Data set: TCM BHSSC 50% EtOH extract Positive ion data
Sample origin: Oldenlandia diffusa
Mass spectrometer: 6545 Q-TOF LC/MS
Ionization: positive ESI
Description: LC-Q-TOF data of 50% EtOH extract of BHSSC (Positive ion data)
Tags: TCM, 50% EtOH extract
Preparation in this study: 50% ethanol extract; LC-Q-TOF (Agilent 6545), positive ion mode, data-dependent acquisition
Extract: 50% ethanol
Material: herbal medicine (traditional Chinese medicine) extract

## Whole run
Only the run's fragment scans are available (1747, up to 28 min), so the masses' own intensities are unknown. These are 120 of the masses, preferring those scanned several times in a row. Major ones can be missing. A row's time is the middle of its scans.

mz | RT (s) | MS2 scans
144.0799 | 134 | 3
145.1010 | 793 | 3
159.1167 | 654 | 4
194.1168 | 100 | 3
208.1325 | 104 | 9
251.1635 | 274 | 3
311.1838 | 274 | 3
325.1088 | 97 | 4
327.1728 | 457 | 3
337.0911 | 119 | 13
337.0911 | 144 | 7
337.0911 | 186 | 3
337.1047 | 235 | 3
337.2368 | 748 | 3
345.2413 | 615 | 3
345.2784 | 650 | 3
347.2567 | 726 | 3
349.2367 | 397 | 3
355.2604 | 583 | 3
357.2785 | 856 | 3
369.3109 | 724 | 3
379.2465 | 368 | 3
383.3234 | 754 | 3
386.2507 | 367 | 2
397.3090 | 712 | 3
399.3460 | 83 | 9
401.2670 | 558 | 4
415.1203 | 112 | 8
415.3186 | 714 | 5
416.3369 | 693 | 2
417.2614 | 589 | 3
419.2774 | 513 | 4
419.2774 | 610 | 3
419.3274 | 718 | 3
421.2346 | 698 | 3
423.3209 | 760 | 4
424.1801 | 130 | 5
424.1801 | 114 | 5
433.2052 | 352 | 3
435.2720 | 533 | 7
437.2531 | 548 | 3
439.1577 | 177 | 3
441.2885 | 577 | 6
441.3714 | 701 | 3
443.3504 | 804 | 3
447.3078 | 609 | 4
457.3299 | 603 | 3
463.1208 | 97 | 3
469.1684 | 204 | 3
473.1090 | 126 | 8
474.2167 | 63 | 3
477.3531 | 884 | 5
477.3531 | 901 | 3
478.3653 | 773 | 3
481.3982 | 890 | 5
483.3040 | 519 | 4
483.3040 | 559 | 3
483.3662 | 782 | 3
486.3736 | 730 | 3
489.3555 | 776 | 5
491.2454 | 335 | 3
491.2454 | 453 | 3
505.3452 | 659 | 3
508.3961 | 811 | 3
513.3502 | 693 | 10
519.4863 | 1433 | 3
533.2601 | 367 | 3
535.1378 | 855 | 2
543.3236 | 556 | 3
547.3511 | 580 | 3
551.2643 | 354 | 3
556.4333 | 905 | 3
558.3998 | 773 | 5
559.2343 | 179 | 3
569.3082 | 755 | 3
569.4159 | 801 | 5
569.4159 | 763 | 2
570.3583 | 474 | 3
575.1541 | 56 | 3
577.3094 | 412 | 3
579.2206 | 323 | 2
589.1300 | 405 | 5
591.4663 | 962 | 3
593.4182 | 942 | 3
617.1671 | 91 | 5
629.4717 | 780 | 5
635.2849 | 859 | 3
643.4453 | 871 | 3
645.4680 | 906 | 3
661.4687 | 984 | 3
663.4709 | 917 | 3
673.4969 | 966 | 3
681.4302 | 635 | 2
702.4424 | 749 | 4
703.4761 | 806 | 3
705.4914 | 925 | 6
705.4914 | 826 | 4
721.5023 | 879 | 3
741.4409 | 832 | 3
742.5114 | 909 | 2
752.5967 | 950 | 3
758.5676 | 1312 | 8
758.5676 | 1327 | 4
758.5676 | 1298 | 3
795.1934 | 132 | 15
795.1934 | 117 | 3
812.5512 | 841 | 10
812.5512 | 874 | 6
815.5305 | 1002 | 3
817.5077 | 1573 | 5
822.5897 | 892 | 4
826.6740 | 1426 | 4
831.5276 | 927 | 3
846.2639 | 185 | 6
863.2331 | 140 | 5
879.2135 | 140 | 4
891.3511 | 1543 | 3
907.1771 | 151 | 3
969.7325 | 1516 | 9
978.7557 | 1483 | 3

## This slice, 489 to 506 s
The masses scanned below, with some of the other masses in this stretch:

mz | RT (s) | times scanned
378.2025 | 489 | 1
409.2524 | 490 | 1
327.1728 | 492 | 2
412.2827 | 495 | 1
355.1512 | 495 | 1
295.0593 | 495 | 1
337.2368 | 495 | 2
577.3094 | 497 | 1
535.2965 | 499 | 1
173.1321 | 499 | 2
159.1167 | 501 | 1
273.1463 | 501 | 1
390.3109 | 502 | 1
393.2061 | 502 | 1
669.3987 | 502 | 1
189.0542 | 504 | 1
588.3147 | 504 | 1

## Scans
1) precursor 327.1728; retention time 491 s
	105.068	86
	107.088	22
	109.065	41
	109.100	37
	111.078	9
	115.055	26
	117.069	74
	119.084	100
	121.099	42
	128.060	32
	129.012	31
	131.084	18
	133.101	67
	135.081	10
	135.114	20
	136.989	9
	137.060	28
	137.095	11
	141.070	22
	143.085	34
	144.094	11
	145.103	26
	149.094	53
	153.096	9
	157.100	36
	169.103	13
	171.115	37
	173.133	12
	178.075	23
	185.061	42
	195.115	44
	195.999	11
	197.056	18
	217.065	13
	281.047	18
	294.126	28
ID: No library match. Formula: undetermined. Small ions: 143.085 C11H11+, 141.070 C11H9+, 117.069 C9H9+, 115.055 C9H7+.

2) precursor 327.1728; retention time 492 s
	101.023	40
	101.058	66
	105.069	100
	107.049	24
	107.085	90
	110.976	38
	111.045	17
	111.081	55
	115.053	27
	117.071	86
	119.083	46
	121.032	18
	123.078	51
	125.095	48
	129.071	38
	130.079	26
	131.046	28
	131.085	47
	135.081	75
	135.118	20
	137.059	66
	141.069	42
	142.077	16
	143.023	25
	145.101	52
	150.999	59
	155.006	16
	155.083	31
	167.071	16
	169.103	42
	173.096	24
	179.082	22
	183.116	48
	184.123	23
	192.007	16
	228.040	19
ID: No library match. Formula: undetermined. Small ions: 145.101 C11H13+, 141.069 C11H9+, 131.085 C10H11+, 111.081 C7H11O+, 107.085 C8H11+, 101.023 C4H5O3+.

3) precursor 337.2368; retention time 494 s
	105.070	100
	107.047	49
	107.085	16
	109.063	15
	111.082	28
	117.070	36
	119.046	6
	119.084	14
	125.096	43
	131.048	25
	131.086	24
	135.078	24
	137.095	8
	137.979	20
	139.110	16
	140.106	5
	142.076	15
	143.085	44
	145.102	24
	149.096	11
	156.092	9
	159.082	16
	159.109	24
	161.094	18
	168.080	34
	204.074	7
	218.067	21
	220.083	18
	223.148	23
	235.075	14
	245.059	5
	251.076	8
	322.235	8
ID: Ion C20H33O4+, likely [M+H]+ of C20H32O4; structure open. Confidence 0.79.
Assigned peaks:
- 105.070 C8H9+
- 107.085 C8H11+
- 109.063 C7H9O+
- 117.070 C9H9+
- 119.084 C9H11+
- 125.096 C8H13O+
- 131.048 C9H7O+
- 131.086 C10H11+
- 137.095 C9H13O+
- 143.085 C11H11+
- 145.102 C11H13+
- 149.096 C10H13O+
- 161.094 C11H13O+
- 223.148 C17H19+

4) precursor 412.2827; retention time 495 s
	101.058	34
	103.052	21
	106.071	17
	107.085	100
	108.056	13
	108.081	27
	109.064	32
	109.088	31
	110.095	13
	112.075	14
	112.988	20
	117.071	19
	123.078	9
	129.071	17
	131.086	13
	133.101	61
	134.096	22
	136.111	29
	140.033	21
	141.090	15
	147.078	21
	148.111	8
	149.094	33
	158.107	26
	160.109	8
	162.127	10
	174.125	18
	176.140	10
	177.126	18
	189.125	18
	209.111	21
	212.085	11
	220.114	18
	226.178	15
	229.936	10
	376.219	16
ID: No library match. Formula: undetermined. Small ions: 162.127 C11H16N+, 136.111 C9H14N+, 131.086 C10H11+, 129.071 C10H9+, 108.081 C7H10N+, 107.085 C8H11+.

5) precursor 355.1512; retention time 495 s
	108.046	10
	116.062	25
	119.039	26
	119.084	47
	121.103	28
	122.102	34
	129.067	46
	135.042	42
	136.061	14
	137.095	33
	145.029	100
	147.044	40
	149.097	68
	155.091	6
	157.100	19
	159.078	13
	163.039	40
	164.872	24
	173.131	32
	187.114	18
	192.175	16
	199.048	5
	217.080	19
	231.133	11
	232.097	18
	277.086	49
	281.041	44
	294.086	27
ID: Ion C19H24NaO5+, likely [M+Na]+ of C19H24O5; structure open. Confidence 0.80. Likely class: Prenol lipids. This ion alone may not settle the call.
Assigned peaks:
- 135.042 C6H8NaO2+
- 145.029 C9H5O2+
- 147.044 C9H7O2+
- 157.100 C12H13+
- 159.078 C9H12NaO+
- 163.039 C9H7O3+
- 173.131 C13H17+
- 231.133 C13H20NaO2+

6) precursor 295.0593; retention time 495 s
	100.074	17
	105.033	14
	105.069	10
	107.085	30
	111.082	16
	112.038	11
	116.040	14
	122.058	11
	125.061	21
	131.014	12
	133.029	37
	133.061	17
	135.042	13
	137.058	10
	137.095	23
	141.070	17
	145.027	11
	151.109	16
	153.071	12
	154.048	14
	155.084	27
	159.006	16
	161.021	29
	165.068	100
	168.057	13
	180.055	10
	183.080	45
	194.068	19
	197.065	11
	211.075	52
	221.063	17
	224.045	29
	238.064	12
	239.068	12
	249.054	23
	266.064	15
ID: Tentative composition C17H11O5+.

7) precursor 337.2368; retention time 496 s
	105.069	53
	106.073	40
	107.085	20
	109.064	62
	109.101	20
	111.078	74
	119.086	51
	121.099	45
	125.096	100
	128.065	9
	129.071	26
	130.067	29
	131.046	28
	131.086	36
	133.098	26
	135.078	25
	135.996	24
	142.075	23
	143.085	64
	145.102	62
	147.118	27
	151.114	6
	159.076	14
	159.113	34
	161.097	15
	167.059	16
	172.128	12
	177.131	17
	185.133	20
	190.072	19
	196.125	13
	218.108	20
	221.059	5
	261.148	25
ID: Ion C20H33O4+, likely [M+H]+ of C20H32O4; structure open.

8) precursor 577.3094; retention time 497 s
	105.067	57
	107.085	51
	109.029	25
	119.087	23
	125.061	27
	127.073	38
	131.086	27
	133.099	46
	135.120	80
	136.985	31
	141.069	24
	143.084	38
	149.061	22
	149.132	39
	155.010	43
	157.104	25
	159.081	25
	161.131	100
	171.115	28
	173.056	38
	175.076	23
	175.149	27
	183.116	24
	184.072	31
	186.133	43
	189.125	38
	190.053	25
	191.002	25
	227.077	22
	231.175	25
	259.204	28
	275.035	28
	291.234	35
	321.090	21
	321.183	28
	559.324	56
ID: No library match. Formula: undetermined. Small ions: 141.069 C11H9+, 131.086 C10H11+, 109.029 C6H5O2+.

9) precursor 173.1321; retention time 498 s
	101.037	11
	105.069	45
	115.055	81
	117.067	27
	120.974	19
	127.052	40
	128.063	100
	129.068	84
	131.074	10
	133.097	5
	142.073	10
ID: Tentative composition C13H17+. This scan alone may not settle the call. Confidence 0.78.
Assigned peaks:
- 101.037 C8H5+ (loss of C5H12)
- 105.069 C8H9+ (loss of C5H8)
- 115.055 C9H7+ (loss of C4H10)
- 129.068 C10H9+ (loss of C3H8)

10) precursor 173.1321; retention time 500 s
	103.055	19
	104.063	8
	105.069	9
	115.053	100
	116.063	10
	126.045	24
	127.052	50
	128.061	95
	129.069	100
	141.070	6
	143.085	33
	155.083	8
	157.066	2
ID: Tentative composition C13H17+. Confidence 0.80.
Assigned peaks:
- 103.055 C8H7+ (loss of C5H10)
- 105.069 C8H9+ (loss of C5H8)
- 115.053 C9H7+ (loss of C4H10)
- 129.069 C10H9+ (loss of C3H8)
- 143.085 C11H11+ (loss of C2H6)

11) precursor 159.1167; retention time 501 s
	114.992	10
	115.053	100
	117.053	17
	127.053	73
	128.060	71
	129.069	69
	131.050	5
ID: The ion is C12H15+. Confidence 1.00.
Assigned peaks:
- 115.053 C9H7+ (loss of C3H8)
- 129.069 C10H9+ (loss of C2H6)

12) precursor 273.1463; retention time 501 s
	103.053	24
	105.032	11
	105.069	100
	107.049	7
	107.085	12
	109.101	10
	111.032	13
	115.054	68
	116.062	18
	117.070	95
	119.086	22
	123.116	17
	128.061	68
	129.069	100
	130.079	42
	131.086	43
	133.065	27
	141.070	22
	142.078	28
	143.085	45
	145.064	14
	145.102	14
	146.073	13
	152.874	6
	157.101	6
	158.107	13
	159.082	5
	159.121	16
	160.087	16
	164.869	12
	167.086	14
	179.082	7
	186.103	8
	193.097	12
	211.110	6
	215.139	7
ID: Ion C15H22NaO3+, likely [M+Na]+ of C15H22O3; structure open. This ion alone may not settle the call. Confidence 0.76.
Assigned peaks:
- 103.053 C8H7+
- 105.069 C8H9+
- 107.049 C7H7O+
- 107.085 C8H11+
- 109.101 C8H13+
- 115.054 C9H7+
- 117.070 C9H9+
- 119.086 C9H11+
- 123.116 C9H15+
- 129.069 C10H9+
- 131.086 C10H11+
- 133.065 C9H9O+
- 141.070 C11H9+
- 143.085 C11H11+
- 145.064 C10H9O+
- 145.102 C11H13+
- 157.101 C12H13+
- 167.086 C13H11+
- 215.139 C13H20NaO+ (loss of C2H2O2)

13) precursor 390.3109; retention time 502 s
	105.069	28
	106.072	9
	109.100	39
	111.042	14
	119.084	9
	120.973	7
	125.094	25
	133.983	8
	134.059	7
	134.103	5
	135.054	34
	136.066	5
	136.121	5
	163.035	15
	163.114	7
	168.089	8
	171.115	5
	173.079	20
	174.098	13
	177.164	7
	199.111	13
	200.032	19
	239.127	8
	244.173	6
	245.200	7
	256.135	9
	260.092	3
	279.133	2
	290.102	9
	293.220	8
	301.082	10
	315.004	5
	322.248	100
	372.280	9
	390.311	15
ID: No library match. Candidate ion formulas, none certain: C23H40N3O2+ 0.28. Neutral losses: C5H8 to 322.248.

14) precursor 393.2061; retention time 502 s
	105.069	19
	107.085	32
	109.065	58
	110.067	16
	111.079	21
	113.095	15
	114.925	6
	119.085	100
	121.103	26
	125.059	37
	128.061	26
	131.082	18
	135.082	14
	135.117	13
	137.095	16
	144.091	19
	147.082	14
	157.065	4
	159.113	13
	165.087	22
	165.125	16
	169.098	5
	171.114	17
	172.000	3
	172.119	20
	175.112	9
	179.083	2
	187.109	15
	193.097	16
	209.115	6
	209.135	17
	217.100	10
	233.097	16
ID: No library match. Formula: undetermined. Small ions: 135.117 C10H15+, 109.065 C7H9O+, 105.069 C8H9+.

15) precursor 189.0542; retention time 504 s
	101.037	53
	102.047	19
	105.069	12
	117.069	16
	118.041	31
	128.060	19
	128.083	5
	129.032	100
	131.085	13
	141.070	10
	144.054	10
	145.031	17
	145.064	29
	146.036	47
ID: The ion is C11H9O3+. Confidence 1.00.
Assigned peaks:
- 101.037 C8H5+ (loss of C3H4O3)
- 105.069 C8H9+ (loss of C3O3)
- 117.069 C9H9+ (loss of C2O3)
- 129.032 C9H5O+ (loss of C2H4O2)
- 145.064 C10H9O+ (loss of CO2)

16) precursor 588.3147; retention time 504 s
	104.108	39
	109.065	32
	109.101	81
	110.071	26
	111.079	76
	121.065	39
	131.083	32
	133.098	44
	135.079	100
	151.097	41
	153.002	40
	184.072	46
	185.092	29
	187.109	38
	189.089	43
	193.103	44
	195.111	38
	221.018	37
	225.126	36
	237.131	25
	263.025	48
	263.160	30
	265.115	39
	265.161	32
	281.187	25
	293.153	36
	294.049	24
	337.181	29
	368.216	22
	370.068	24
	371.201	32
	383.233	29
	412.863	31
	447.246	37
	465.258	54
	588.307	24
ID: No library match. Formula: undetermined. Small ions: 121.065 C8H9O+, 109.101 C8H13+, 104.108 C5H14NO+. Commonly read as 104.108 (choline), though other structures fit.

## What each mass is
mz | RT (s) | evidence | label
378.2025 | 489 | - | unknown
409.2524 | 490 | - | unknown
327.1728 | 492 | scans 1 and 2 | unknown
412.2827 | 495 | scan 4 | unknown
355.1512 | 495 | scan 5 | probably C19H24O5 [M+Na]+
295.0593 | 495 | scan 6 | tentatively C17H11O5+
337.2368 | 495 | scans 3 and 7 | probably C20H32O4 [M+H]+
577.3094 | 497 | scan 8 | unknown
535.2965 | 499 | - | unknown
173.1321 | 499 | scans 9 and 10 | tentatively C13H17+
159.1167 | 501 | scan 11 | C12H15+
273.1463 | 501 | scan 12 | probably C15H22O3 [M+Na]+
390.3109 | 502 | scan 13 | unknown
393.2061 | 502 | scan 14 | unknown
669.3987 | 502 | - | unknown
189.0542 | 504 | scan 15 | C11H9O3+
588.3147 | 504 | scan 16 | unknown